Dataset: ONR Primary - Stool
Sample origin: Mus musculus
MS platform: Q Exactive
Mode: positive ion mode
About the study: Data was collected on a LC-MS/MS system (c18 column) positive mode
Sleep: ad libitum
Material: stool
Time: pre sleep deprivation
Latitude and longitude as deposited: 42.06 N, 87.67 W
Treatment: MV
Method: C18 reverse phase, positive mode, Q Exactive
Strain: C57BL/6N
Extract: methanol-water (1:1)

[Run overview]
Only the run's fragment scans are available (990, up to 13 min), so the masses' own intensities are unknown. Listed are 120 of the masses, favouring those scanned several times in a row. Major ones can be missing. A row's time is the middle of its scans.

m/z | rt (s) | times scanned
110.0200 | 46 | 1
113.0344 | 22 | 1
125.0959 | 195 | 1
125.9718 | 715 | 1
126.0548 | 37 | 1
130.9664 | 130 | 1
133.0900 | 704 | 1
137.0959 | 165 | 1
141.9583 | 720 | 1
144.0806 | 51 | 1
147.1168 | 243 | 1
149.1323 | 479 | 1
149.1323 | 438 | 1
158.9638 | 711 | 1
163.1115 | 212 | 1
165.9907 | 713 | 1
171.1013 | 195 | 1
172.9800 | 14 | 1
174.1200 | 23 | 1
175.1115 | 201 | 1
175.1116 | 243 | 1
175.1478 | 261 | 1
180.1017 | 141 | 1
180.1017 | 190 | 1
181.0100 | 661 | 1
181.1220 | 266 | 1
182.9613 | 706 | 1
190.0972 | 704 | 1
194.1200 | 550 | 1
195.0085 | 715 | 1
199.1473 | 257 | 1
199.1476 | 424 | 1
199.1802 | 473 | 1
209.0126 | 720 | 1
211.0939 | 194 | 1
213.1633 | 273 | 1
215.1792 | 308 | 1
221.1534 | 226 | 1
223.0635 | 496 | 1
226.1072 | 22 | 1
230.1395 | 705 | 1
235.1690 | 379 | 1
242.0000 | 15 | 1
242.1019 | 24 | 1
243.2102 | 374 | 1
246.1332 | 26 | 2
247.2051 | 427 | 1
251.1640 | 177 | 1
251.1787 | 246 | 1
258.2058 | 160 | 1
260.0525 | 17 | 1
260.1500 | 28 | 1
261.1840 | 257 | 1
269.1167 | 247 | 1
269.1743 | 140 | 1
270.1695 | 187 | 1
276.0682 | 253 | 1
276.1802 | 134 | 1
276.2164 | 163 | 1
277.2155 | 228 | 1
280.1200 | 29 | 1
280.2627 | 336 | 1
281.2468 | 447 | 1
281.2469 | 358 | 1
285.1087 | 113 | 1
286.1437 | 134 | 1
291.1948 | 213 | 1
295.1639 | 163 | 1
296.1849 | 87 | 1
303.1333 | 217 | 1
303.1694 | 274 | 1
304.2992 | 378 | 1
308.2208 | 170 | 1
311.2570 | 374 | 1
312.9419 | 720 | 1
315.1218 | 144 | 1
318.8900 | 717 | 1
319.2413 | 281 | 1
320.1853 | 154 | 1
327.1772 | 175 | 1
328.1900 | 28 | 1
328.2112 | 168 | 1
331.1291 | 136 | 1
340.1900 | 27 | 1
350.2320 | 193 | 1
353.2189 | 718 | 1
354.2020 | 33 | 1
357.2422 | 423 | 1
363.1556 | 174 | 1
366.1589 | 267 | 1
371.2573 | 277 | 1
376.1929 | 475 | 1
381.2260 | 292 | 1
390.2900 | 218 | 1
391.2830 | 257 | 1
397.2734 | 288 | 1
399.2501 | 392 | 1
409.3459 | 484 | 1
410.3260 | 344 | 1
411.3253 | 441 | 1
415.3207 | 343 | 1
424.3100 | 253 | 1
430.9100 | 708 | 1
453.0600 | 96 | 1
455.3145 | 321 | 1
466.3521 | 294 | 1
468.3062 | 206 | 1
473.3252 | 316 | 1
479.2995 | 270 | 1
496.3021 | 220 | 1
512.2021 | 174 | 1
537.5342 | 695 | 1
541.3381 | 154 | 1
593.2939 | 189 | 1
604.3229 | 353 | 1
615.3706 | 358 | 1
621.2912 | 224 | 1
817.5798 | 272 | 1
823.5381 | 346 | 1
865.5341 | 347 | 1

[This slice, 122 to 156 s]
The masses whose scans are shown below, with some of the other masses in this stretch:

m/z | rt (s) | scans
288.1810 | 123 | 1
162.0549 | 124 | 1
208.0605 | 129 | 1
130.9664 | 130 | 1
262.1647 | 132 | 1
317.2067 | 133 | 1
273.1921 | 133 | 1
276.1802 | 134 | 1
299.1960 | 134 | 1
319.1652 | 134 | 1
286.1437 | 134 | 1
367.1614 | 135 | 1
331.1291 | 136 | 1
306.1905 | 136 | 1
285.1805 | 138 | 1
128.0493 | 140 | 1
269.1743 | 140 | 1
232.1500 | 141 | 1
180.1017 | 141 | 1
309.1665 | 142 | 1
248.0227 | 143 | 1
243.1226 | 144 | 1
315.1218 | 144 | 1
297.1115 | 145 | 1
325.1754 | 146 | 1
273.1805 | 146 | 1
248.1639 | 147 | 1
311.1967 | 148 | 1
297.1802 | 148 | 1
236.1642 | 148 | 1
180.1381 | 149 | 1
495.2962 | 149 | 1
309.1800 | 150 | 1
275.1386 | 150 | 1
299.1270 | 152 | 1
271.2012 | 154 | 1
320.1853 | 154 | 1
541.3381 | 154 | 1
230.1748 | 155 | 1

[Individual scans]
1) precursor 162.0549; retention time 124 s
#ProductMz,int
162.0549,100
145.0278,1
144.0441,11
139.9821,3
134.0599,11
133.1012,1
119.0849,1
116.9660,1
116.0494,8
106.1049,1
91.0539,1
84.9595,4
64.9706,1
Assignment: C9H8NO2+; most likely C9H7NO2 as [M+H]+. No structure assigned. Confidence 0.92.
Peaks: 91.0539 C7H7+; 116.0494 C8H6N+; 134.0599 C8H8NO+; 144.0441 C9H6NO+; 145.0278 C9H5O2+; 162.0549 C9H8NO2+ precursor

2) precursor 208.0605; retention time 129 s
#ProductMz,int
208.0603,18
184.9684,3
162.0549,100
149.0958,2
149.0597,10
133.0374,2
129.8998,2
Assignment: C10H10NO4+; most likely C10H9NO4 as [M+H]+. No structure assigned. Confidence 0.90.
Peaks: 149.0597 C9H9O2+; 162.0549 C9H8NO2+; 208.0603 C10H10NO4+ precursor

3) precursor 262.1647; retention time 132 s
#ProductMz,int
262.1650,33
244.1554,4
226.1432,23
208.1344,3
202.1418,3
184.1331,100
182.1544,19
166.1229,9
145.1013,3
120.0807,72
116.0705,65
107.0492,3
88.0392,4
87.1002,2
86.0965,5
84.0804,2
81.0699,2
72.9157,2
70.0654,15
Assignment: C12H24NO5+; most likely C12H23NO5 as [M+H]+. No structure assigned. Confidence 0.99.
Peaks: 70.0654 C4H8N+; 86.0965 C5H12N+; 116.0705 C5H10NO2+; 120.0807 C8H10N+; 166.1229 C10H16NO+; 182.1544 C11H20NO+; 184.1331 C10H18NO2+; 226.1432 C12H20NO3+; 262.1650 C12H24NO5+ precursor

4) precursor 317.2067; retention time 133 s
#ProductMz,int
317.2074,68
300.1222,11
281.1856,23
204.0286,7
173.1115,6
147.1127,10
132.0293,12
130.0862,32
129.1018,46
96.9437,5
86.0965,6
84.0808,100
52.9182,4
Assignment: C15H29N2O5+; most likely C15H28N2O5 as [M+H]+. No structure assigned. Confidence 0.98.
Peaks: 84.0808 C5H10N+; 86.0965 C5H12N+; 129.1018 C6H13N2O+; 130.0862 C6H12NO2+; 132.0293 C4H6NO4+; 147.1127 C6H15N2O2+; 281.1856 C15H25N2O3+; 317.2074 C15H29N2O5+ precursor
Ranked candidates for C15H28N2O5 [M+H]+: 9-[[(1S)-5-amino-1-carboxypentyl]amino]-9-oxononanoic acid, NCCCCC(NC(=O)CCCCCCCC(=O)O)C(=O)O (in silico): 0.17; 9-[[(5S)-5-amino-5-carboxypentyl]amino]-9-oxononanoic acid, NC(CCCCNC(=O)CCCCCCCC(=O)O)C(=O)O: 0.11; none of these: 0.72

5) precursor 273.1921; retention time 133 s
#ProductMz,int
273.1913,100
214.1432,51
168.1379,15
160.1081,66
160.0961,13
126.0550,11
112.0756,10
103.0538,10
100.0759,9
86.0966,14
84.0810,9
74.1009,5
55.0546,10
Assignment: C12H25N4O3+; most likely C12H24N4O3 as [M+H]+. No structure assigned. Confidence 0.93.
Peaks: 55.0546 C4H7+; 84.0810 C5H10N+; 86.0966 C5H12N+; 100.0759 C5H10NO+; 103.0538 C8H7+; 112.0756 C6H10NO+; 126.0550 C6H8NO2+; 160.0961 C7H14NO3+; 160.1081 C6H14N3O2+; 168.1379 C10H18NO+; 214.1432 C11H20NO3+; 273.1913 C12H25N4O3+ precursor
Ranked candidates for C12H24N4O3 [M+H]+: CCC(C)C(NC(=O)CCCCNC(=N)N)C(=O)O (in silico): 0.18; CC(C)CC(NC(=O)CCCCNC(=N)N)C(=O)O (in silico): 0.04; none of these: 0.78

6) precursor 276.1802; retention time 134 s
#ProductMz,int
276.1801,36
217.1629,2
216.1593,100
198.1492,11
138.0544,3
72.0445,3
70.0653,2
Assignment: C13H26NO5+; most likely C13H25NO5 as [M+H]+. No structure assigned. Confidence 0.95.
Peaks: 198.1492 C11H20NO2+; 216.1593 C11H22NO3+; 276.1801 C13H26NO5+ precursor

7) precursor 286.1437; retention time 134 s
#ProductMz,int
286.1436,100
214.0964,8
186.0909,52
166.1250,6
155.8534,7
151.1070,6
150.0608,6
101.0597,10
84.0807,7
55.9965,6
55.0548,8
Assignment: The ion is C17H20NO3+. Confidence 0.98.
Peaks: 55.0548 C4H7+; 84.0807 C5H10N+; 101.0597 C5H9O2+; 186.0909 C12H12NO+; 286.1436 C17H20NO3+ precursor

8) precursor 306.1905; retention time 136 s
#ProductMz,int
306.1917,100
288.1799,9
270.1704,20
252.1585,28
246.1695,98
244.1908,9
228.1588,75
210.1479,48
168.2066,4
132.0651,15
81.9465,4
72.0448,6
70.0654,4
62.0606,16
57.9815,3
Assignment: C14H28NO6+; most likely C14H27NO6 as [M+H]+. No structure assigned. Confidence 0.99.
Peaks: 62.0606 C2H8NO+; 70.0654 C4H8N+; 72.0448 C3H6NO+; 132.0651 C5H10NO3+; 210.1479 C12H20NO2+; 228.1588 C12H22NO3+; 244.1908 C13H26NO3+; 246.1695 C12H24NO4+; 252.1585 C14H22NO3+; 270.1704 C14H24NO4+; 288.1799 C14H26NO5+; 306.1917 C14H28NO6+ precursor

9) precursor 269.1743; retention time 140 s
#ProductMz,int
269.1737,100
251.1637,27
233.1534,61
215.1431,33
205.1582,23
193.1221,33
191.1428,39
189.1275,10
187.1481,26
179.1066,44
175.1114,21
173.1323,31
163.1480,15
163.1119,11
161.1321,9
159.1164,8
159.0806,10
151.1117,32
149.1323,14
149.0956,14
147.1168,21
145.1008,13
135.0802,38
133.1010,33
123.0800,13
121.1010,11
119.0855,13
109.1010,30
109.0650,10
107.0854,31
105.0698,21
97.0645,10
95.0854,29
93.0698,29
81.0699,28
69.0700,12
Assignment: Level 3: related to the [M+H]+ ion of artemisinin, CC1CCC2C(C)C(=O)OC3OC4(C)CCC1C32OO4, with +H2 -O (-13.9793 Da). (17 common, 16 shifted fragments) Ion C15H25O4+, neutral C15H24O4. The link is tentative.
Peaks: 93.0698 C7H9+; 95.0854 C7H11+; 97.0645 C6H9O+; 105.0698 C8H9+; 107.0854 C8H11+; 109.0650 C7H9O+; 109.1010 C8H13+; 119.0855 C9H11+; 121.1010 C9H13+; 123.0800 C8H11O+; 133.1010 C10H13+; 135.0802 C9H11O+; 145.1008 C11H13+; 147.1168 C11H15+; 149.0956 C10H13O+; 149.1323 C11H17+; 151.1117 C10H15O+; 159.1164 C12H15+; 163.1119 C11H15O+; 163.1480 C12H19+; 173.1323 C13H17+; 175.1114 C12H15O+; 179.1066 C11H15O2+; 187.1481 C14H19+; 191.1428 C13H19O+; 193.1221 C12H17O2+; 205.1582 C14H21O+; 215.1431 C15H19O+; 233.1534 C15H21O2+; 251.1637 C15H23O3+; 269.1737 C15H25O4+ precursor

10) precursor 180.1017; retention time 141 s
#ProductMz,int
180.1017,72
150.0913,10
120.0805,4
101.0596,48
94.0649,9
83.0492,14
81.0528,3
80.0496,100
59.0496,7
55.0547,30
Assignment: The ion is C10H14NO2+. Confidence 1.00.
Peaks: 55.0547 C4H7+; 59.0496 C3H7O+; 80.0496 C5H6N+; 83.0492 C5H7O+; 94.0649 C6H8N+; 101.0596 C5H9O2+; 120.0805 C8H10N+; 150.0913 C9H12NO+; 180.1017 C10H14NO2+ precursor
Ranked candidates for C10H14NO2 [M]+: carboxybutylpyridinium, O=C(O)CCCC[n+]1ccccc1: 0.29; none of these: 0.71

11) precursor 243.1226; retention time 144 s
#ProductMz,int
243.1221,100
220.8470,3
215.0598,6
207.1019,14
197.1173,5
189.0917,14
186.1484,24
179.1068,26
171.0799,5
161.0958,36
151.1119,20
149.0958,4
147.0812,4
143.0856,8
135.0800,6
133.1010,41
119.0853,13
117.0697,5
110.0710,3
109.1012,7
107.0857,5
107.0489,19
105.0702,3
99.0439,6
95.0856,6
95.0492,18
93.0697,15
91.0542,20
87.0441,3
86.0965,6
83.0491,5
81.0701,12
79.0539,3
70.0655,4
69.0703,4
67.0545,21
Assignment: Formula C12H18O5 ([M+H]+), rings plus double bonds: 4. No structure assigned.
Peaks: 67.0545 C5H7+; 69.0703 C5H9+; 79.0539 C6H7+; 81.0701 C6H9+; 83.0491 C5H7O+; 87.0441 C4H7O2+; 91.0542 C7H7+; 93.0697 C7H9+; 95.0492 C6H7O+; 95.0856 C7H11+; 99.0439 C5H7O2+; 105.0702 C8H9+; 107.0489 C7H7O+; 107.0857 C8H11+; 109.1012 C8H13+; 117.0697 C9H9+; 119.0853 C9H11+; 133.1010 C10H13+; 135.0800 C9H11O+; 143.0856 C11H11+; 147.0812 C10H11O+; 149.0958 C10H13O+; 151.1119 C10H15O+; 161.0958 C11H13O+; 171.0799 C12H11O+; 179.1068 C11H15O2+; 189.0917 C12H13O2+; 197.1173 C11H17O3+; 207.1019 C12H15O3+; 243.1221 C12H19O5+ precursor

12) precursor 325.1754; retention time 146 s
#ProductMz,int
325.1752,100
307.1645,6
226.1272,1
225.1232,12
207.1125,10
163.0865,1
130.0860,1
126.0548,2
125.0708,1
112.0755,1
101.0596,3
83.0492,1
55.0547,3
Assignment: Best ion formula, uncertain: C16H25N2O5+. Confidence 0.80.
Peaks: 55.0547 C4H7+; 83.0492 C5H7O+; 101.0596 C5H9O2+; 112.0755 C6H10NO+; 125.0708 C6H9N2O+; 126.0548 C6H8NO2+; 130.0860 C6H12NO2+; 163.0865 C9H11N2O+; 207.1125 C11H15N2O2+; 225.1232 C11H17N2O3+; 307.1645 C16H23N2O4+; 325.1752 C16H25N2O5+ precursor

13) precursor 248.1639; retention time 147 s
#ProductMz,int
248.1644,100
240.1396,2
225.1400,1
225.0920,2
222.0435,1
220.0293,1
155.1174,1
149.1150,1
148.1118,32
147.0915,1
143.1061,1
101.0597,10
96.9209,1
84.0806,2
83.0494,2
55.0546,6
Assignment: The ion is C15H22NO2+. Confidence 1.00.
Peaks: 55.0546 C4H7+; 83.0494 C5H7O+; 84.0806 C5H10N+; 101.0597 C5H9O2+; 148.1118 C10H14N+; 248.1644 C15H22NO2+ precursor

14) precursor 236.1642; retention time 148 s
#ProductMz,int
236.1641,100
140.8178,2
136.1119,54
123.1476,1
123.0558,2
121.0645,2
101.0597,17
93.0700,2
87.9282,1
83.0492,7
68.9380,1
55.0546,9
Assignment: The ion is C14H22NO2+. Confidence 1.00.
Peaks: 55.0546 C4H7+; 83.0492 C5H7O+; 101.0597 C5H9O2+; 136.1119 C9H14N+; 236.1641 C14H22NO2+ precursor

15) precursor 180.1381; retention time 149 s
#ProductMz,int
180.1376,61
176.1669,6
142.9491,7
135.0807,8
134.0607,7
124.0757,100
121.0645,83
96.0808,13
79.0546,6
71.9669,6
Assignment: The ion is C11H18NO+. Confidence 0.97.
Peaks: 79.0546 C6H7+; 96.0808 C6H10N+; 121.0645 C8H9O+; 124.0757 C7H10NO+; 135.0807 C9H11O+; 180.1376 C11H18NO+ precursor

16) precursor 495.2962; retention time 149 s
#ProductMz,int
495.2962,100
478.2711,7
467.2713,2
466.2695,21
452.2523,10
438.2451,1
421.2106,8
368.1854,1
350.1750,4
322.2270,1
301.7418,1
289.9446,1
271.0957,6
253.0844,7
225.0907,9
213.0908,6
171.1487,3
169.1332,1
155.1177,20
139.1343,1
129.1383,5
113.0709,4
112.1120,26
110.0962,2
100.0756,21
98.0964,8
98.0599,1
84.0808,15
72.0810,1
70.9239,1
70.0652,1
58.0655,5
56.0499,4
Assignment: C28H39N4O4+; most likely C28H38N4O4 as [M+H]+. No structure assigned. Confidence 0.98.
Peaks: 56.0499 C3H6N+; 58.0655 C3H8N+; 70.0652 C4H8N+; 72.0810 C4H10N+; 84.0808 C5H10N+; 98.0599 C5H8NO+; 98.0964 C6H12N+; 100.0756 C5H10NO+; 110.0962 C7H12N+; 112.1120 C7H14N+; 113.0709 C5H9N2O+; 129.1383 C7H17N2+; 155.1177 C8H15N2O+; 169.1332 C9H17N2O+; 171.1487 C9H19N2O+; 213.0908 C14H13O2+; 225.0907 C15H13O2+; 253.0844 C14H11N3O2+•; 271.0957 C16H15O4+; 350.1750 C22H24NO3+; 368.1854 C22H26NO4+; 421.2106 C25H29N2O4+; 452.2523 C26H34N3O4+; 466.2695 C27H36N3O4+; 478.2711 C28H36N3O4+; 495.2962 C28H39N4O4+ precursor
Ranked candidates for C28H38N4O4 [M+H]+: O=C1CC2NCCCNCCCCN(CCCN1)C(=O)CCc1ccc(O)c(c1)Oc1ccc2cc1 (in silico): 0.18; none of these: 0.82

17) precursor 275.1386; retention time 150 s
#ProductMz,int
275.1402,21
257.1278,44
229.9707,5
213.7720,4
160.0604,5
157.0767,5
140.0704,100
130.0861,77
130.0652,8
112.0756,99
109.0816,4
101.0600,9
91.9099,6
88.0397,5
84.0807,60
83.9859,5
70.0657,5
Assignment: C15H19N2O3+; most likely C15H18N2O3 as [M+H]+. No structure assigned. Confidence 0.96.
Peaks: 70.0657 C4H8N+; 84.0807 C5H10N+; 88.0397 C3H6NO2+; 101.0600 C5H9O2+; 112.0756 C6H10NO+; 130.0652 C9H8N+; 130.0861 C6H12NO2+; 140.0704 C7H10NO2+; 157.0767 C10H9N2+; 257.1278 C15H17N2O2+; 275.1402 C15H19N2O3+ precursor
Ranked candidates for C15H18N2O3 [M+H]+: O=C(O)CCCCNCC(=O)c1c[nH]c2ccccc12 (in silico): 0.10; none of these: 0.90

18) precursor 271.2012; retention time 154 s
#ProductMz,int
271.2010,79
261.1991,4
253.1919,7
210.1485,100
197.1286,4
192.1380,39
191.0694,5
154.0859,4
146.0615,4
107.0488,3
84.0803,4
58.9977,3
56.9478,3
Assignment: Best ion formula, uncertain: C14H27N2O3+. Confidence 0.50.
Peaks: 192.1380 C12H18NO+; 197.1286 C10H17N2O2+; 210.1485 C12H20NO2+; 253.1919 C14H25N2O2+; 271.2010 C14H27N2O3+ precursor

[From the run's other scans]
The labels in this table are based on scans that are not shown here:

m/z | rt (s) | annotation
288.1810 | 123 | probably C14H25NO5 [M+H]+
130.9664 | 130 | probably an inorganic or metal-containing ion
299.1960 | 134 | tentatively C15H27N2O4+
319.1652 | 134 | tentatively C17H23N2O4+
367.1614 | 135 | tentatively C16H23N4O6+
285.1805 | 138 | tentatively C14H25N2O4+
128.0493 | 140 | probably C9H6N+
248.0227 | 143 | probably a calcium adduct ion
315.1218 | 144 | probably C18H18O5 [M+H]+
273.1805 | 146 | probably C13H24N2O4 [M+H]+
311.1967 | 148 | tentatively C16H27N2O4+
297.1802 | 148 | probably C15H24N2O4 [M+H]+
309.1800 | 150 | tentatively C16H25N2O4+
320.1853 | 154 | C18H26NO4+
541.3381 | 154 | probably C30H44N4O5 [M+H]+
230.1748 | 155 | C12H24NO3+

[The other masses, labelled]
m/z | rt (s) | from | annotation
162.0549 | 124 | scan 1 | probably C9H7NO2 [M+H]+
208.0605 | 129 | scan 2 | probably C10H9NO4 [M+H]+
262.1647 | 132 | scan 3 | probably C12H23NO5 [M+H]+
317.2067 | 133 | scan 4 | probably C15H28N2O5 [M+H]+
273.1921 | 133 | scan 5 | probably C12H24N4O3 [M+H]+
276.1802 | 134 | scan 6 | probably C13H25NO5 [M+H]+
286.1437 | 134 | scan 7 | C17H20NO3+
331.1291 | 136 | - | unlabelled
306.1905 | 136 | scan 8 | probably C14H27NO6 [M+H]+
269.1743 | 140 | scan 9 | probably C15H24O4 [M+H]+
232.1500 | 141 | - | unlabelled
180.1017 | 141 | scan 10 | C10H14NO2+
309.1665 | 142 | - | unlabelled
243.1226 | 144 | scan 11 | probably C12H18O5 [M+H]+
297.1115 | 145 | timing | probably [M+H-H2O]+ of the molecule that gives 315.1218 (C18H18O5)
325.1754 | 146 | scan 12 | tentatively C16H25N2O5+
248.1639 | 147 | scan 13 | C15H22NO2+
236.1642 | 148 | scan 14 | C14H22NO2+
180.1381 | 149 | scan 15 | C11H18NO+
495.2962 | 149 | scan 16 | probably C28H38N4O4 [M+H]+
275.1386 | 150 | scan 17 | probably C15H18N2O3 [M+H]+
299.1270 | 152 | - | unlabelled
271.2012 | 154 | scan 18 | tentatively C14H27N2O3+

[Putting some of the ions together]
- At 144 s, 2 masses probably come from one molecule, C18H18O5: 315.1218 [M+H]+ and 297.1115 [M+H-H2O]+.